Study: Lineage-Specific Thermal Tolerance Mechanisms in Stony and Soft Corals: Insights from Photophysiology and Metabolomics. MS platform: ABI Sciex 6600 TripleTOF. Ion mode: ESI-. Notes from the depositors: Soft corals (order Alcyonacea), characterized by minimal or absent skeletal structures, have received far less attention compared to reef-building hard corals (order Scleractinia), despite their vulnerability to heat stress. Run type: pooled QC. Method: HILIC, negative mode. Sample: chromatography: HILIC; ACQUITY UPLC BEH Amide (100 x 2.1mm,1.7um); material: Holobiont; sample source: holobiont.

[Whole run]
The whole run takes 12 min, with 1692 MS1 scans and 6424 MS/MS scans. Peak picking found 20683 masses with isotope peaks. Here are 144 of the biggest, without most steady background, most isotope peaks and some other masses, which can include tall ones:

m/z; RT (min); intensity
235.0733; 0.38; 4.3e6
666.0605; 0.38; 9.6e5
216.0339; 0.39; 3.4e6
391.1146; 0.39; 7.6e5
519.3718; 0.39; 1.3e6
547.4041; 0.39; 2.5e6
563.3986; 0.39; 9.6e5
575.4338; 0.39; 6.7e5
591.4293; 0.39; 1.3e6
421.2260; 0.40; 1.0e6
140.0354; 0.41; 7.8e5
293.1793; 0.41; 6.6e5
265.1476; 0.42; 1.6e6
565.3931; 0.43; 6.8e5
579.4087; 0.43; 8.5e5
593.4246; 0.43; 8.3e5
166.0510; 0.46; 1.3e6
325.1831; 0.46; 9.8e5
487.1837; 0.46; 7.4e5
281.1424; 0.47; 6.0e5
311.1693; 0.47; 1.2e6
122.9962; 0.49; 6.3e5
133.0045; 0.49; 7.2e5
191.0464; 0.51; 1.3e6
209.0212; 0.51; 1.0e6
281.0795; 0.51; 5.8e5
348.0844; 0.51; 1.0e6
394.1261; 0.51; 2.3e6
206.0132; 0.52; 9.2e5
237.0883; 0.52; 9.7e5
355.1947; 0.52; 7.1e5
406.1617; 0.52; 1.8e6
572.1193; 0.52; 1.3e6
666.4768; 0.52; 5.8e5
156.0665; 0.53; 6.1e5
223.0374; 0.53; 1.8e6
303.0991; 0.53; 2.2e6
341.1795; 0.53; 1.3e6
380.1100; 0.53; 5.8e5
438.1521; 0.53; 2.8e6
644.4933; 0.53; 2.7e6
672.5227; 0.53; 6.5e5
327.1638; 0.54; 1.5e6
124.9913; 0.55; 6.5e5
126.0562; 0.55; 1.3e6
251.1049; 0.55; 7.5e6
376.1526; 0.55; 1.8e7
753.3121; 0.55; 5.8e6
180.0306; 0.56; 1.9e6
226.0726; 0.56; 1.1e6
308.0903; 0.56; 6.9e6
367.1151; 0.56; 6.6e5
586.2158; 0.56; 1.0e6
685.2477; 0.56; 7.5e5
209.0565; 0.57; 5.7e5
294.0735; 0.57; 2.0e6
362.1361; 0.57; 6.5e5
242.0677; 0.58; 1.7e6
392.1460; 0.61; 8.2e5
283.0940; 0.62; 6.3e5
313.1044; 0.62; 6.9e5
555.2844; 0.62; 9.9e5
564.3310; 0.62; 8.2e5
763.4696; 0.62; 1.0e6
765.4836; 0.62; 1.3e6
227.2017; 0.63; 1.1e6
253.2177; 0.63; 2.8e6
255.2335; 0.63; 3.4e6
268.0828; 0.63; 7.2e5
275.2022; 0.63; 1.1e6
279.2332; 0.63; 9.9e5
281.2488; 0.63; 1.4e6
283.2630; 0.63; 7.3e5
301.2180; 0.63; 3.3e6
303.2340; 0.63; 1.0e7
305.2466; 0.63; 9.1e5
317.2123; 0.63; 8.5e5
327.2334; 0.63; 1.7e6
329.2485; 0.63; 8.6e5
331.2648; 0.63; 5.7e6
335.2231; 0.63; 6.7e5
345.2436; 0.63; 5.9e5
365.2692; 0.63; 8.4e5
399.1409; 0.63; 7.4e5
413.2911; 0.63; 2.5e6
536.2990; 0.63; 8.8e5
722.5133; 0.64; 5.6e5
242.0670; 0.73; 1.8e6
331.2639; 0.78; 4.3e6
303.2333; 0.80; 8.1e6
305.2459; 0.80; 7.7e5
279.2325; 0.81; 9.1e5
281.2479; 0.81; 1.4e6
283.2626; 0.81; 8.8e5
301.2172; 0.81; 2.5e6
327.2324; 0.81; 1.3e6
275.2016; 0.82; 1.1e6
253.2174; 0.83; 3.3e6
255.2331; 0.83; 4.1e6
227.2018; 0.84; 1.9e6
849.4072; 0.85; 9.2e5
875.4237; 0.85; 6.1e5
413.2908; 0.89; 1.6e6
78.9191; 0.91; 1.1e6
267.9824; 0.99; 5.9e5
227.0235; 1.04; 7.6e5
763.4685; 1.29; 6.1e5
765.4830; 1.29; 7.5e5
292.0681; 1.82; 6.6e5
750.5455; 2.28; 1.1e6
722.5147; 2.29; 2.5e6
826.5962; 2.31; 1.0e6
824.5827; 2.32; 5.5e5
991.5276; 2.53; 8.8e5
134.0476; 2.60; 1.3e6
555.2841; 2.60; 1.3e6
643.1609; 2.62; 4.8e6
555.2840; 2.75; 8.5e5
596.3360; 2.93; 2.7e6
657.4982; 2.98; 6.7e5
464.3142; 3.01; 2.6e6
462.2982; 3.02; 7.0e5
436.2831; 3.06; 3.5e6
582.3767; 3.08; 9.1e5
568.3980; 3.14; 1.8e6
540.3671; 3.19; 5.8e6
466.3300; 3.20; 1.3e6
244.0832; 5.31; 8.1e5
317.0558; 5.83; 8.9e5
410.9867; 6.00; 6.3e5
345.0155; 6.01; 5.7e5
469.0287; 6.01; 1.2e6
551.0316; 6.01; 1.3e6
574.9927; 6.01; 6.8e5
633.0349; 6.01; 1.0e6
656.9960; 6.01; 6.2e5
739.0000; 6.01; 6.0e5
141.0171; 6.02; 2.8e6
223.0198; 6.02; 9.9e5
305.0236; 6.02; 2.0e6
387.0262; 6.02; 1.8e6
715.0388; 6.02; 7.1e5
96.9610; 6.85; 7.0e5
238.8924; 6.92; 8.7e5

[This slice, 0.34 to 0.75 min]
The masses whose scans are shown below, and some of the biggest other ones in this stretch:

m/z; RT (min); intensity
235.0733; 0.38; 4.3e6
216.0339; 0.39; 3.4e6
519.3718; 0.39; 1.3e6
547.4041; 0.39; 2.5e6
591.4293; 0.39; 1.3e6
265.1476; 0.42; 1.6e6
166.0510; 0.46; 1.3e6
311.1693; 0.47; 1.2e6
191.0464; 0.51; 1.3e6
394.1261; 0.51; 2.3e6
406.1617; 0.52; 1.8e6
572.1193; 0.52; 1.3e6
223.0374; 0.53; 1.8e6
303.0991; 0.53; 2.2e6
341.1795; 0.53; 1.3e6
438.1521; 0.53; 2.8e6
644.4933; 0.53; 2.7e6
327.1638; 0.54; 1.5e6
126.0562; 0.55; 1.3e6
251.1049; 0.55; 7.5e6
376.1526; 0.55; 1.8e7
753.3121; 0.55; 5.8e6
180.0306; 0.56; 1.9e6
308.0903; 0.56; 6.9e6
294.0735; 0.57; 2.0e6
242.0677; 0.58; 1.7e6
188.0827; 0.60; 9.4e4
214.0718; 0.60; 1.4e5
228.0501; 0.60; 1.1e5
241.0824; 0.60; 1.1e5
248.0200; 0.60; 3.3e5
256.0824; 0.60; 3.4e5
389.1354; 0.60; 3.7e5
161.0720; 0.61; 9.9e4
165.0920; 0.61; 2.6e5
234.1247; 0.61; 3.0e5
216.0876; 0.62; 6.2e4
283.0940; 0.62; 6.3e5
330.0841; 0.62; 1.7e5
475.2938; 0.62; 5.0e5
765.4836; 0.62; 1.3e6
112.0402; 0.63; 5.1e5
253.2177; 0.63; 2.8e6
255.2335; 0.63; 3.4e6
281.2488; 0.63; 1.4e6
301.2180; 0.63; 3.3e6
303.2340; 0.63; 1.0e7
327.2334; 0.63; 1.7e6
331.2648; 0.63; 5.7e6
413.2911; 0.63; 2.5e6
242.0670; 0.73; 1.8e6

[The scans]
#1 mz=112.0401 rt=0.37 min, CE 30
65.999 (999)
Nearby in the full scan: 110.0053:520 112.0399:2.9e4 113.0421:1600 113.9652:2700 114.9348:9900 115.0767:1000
Neutral losses: C2H6O to 65.999. [M-H]- of C5H7NO2; best candidate, uncertain: Ethyl cyanoacetate, CCOC(=O)CC#N.
Chance of each structure for C5H7NO2 [M-H]-:
Ethyl cyanoacetate, CCOC(=O)CC#N (51%)
something else (49%)

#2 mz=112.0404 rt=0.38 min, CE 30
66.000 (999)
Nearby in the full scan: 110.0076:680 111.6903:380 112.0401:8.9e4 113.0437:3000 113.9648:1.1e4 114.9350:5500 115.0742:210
C5H6NO2-; most likely C5H7NO2 as [M-H]-. No structure assigned. This scan alone may not settle the call.
Chance of each structure for C5H7NO2 [M-H]-:
Ethyl cyanoacetate, CCOC(=O)CC#N (45%)
something else (55%)

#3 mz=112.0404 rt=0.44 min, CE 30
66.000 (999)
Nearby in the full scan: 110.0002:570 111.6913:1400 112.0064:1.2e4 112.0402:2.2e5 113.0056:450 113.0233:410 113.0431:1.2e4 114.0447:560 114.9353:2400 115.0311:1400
Likely Ethyl cyanoacetate, CCOC(=O)CC#N (C5H7NO2, [M-H]-). This scan alone may not settle the call.
Chance of each structure for C5H7NO2 [M-H]-:
Ethyl cyanoacetate, CCOC(=O)CC#N (76%)
something else (24%)

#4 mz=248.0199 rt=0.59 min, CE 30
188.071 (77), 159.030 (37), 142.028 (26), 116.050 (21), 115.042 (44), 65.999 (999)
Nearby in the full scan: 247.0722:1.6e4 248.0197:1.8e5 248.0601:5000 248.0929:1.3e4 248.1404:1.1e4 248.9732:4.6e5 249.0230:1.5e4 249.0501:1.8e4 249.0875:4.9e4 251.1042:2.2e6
C11H6NO6-; most likely C11H7NO6 as [M-H]-. No structure assigned.

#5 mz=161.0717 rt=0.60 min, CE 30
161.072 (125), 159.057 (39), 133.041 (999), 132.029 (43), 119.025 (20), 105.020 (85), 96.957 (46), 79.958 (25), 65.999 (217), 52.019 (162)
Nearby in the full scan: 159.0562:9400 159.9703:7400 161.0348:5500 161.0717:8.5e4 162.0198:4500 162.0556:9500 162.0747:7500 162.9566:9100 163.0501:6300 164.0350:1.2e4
Peaks explained: 133.041 C7H5N2O-, 65.999 C3NO-, 52.019 C3H2N-. Composition C9H9N2O-; not identified further.

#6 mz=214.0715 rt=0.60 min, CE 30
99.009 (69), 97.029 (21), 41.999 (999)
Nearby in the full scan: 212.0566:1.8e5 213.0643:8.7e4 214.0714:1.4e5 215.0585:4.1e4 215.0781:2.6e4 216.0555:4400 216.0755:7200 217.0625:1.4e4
Formula candidates: C9H12NO5-, score 0.89. Assuming C9H12NO5-: assigned product ions: 99.009 C4H3O3-, 41.999 CNO-. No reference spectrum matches.

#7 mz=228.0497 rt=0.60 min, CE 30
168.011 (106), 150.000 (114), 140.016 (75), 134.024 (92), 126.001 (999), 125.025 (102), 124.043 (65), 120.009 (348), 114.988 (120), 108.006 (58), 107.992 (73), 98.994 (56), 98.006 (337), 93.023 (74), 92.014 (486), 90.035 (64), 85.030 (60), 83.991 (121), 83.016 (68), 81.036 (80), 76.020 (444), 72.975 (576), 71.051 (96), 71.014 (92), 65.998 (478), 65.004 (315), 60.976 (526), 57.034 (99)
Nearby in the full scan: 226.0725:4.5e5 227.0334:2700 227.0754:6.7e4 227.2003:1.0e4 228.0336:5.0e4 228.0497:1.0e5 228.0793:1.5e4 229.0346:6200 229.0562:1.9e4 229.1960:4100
Ion formula probably C9H10NO6-. Another ion of the same compound would help confirm this. Some main peaks are unassigned, so the spectrum may be mixed.

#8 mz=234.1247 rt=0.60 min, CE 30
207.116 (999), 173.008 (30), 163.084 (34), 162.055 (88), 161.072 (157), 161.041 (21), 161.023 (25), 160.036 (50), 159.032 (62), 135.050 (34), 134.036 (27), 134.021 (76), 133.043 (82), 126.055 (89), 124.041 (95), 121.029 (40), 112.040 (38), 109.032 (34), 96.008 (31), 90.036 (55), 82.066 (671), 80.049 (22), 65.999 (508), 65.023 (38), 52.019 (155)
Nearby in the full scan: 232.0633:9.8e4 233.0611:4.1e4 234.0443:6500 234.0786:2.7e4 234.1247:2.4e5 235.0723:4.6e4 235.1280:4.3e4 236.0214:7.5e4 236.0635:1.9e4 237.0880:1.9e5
C12H16N3O2-; most likely C12H17N3O2 as [M-H]-. No structure assigned. This scan alone may not settle the call.

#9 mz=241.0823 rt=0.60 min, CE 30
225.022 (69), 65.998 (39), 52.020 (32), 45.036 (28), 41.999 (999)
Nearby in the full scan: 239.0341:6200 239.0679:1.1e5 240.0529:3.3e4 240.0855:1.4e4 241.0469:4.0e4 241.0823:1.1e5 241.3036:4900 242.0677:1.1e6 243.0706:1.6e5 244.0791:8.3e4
Ion formula probably C10H13N2O5-.

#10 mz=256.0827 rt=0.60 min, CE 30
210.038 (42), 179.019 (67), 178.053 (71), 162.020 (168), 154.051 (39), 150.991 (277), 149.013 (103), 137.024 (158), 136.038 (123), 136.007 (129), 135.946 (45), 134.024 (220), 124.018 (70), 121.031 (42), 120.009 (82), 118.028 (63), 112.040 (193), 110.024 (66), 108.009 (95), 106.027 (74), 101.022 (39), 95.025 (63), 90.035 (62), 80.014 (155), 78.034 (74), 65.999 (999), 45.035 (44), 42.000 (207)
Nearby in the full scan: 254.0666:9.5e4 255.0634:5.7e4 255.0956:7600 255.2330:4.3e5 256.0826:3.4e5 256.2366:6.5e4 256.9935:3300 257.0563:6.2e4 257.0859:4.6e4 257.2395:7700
Peaks explained: 137.024 C7H5O3-, 134.024 C7H4NO2-, 112.040 C5H6NO2-, 80.014 C4H2NO-, 65.999 C3NO-, 42.000 CNO-. C11H14NO6-; most likely C11H15NO6 as [M-H]-. No structure assigned.

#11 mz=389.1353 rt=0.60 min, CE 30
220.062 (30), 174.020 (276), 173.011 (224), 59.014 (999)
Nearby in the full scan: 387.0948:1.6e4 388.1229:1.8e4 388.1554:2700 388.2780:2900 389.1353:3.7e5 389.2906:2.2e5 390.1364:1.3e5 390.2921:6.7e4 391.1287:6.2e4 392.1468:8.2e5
Fragments with one fitting formula: 59.014 C2H3O2-. Formula candidates: C19H21N2O7-, score 0.71. If right, neutral C19H22N2O7, [M-H]-. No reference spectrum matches.

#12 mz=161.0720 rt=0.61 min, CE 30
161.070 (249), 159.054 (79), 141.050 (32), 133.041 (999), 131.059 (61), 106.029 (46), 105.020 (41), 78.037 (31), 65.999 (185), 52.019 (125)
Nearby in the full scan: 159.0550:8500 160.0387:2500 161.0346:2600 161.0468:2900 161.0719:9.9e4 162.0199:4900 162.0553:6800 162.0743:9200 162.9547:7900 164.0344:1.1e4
Elutes with scan 8, whose fragments include this mass, so it may be a piece formed before the scan. Without that clue: Assigned ions: 133.041 C7H5N2O-, 65.999 C3NO-. Composition C9H9N2O-; not identified further.

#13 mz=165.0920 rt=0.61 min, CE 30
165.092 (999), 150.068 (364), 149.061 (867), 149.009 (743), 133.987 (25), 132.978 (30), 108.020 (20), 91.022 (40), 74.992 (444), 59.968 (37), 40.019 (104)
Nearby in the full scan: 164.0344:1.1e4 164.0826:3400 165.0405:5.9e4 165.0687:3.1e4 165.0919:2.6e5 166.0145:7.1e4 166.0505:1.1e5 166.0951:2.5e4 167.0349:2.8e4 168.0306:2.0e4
C10H13O2-; most likely C10H14O2 as [M-H]-. No structure assigned.

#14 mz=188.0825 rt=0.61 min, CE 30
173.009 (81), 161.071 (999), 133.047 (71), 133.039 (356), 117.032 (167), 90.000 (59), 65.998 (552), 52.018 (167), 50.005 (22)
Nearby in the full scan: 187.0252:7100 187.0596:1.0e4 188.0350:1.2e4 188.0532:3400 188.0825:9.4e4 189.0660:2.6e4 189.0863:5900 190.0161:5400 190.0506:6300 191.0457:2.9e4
Peaks explained: 161.071 C9H9N2O-, 133.039 C7H5N2O-, 65.998 C3NO-, 52.018 C3H2N-. Ion formula probably C10H10N3O-.

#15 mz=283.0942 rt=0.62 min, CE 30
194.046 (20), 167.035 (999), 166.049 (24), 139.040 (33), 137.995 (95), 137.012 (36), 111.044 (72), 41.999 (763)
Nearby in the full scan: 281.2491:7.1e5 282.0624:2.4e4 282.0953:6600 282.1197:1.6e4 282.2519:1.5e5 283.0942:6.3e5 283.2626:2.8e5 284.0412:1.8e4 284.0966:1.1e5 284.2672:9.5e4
Composition C12H15N2O6-; not identified further. Another ion of the same compound would help confirm this.

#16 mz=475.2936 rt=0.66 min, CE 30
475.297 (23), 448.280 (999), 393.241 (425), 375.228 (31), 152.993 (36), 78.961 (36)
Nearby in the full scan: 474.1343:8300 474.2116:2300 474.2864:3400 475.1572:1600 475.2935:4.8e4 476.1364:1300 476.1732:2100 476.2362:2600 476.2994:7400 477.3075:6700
Neutral losses: HCN to 448.280. Formula candidates: C25H39N4O5-, score 0.10. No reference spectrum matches.

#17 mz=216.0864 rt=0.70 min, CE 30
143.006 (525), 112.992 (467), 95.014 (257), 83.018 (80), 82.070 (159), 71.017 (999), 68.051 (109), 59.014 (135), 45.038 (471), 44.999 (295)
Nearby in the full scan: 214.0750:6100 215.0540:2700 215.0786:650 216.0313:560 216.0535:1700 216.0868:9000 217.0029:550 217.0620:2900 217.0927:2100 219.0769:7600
Ion formula probably C9H14NO5-. Another ion of the same compound would help confirm this. Some main peaks are unassigned, so the spectrum may be mixed.

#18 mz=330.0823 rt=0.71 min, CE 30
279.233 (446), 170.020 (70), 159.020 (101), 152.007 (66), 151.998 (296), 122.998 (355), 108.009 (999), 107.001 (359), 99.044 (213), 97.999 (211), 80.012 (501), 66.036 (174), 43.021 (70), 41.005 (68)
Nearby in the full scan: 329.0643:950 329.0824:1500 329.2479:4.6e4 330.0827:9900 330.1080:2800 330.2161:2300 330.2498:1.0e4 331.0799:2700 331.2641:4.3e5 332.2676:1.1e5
Fragments with one fitting formula: 66.036 C4H4N-, 41.005 C2HO-. No confident formula. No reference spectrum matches. The spectrum may be mixed.

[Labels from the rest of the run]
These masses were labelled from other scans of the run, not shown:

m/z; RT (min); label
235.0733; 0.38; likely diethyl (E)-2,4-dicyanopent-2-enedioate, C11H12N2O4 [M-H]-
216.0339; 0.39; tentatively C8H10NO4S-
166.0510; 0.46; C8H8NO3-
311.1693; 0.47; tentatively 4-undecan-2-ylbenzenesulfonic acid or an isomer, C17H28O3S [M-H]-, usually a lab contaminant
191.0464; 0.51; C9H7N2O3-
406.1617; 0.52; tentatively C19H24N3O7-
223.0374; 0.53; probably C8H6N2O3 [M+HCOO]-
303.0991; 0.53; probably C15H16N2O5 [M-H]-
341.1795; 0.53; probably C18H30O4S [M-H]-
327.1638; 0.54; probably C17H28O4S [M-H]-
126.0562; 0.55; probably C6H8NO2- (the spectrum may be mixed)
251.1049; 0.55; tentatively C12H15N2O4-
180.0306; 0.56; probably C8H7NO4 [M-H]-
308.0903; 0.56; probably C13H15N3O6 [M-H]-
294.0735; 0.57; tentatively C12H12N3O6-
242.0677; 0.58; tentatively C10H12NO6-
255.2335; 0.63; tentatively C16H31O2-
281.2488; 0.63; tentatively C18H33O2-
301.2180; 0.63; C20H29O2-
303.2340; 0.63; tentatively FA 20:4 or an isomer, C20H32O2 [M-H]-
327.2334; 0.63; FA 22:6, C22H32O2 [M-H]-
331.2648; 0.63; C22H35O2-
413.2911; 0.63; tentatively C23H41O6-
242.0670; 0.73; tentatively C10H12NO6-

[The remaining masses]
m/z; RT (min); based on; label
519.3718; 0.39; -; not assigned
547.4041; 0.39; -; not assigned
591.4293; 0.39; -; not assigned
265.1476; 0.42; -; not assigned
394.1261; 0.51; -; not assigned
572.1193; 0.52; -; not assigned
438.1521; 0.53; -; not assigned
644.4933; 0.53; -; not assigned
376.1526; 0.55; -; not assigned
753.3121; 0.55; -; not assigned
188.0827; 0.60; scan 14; tentatively C10H10N3O-
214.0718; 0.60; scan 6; not assigned
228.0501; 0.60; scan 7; tentatively C9H10NO6- (the spectrum may be mixed)
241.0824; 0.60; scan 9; tentatively C10H13N2O5-
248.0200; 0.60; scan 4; probably C11H7NO6 [M-H]-
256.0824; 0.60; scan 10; probably C11H15NO6 [M-H]-
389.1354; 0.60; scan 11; not assigned
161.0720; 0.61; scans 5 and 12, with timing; C9H9N2O-, probably an in-source fragment of the molecule that gives 234.1247 (C12H17N3O2)
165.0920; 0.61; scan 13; probably C10H14O2 [M-H]-
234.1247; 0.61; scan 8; probably C12H17N3O2 [M-H]-
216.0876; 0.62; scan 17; tentatively C9H14NO5- (the spectrum may be mixed)
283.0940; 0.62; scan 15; probably C12H15N2O6-
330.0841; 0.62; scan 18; not assigned
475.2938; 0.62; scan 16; not assigned
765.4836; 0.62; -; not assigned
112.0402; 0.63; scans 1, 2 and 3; likely Ethyl cyanoacetate, C5H7NO2 [M-H]-
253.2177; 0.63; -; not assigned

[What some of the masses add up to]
- At 0.61 min, 2 masses probably come from one molecule, C12H17N3O2: 234.1247 [M-H]- and 161.0720 fragment.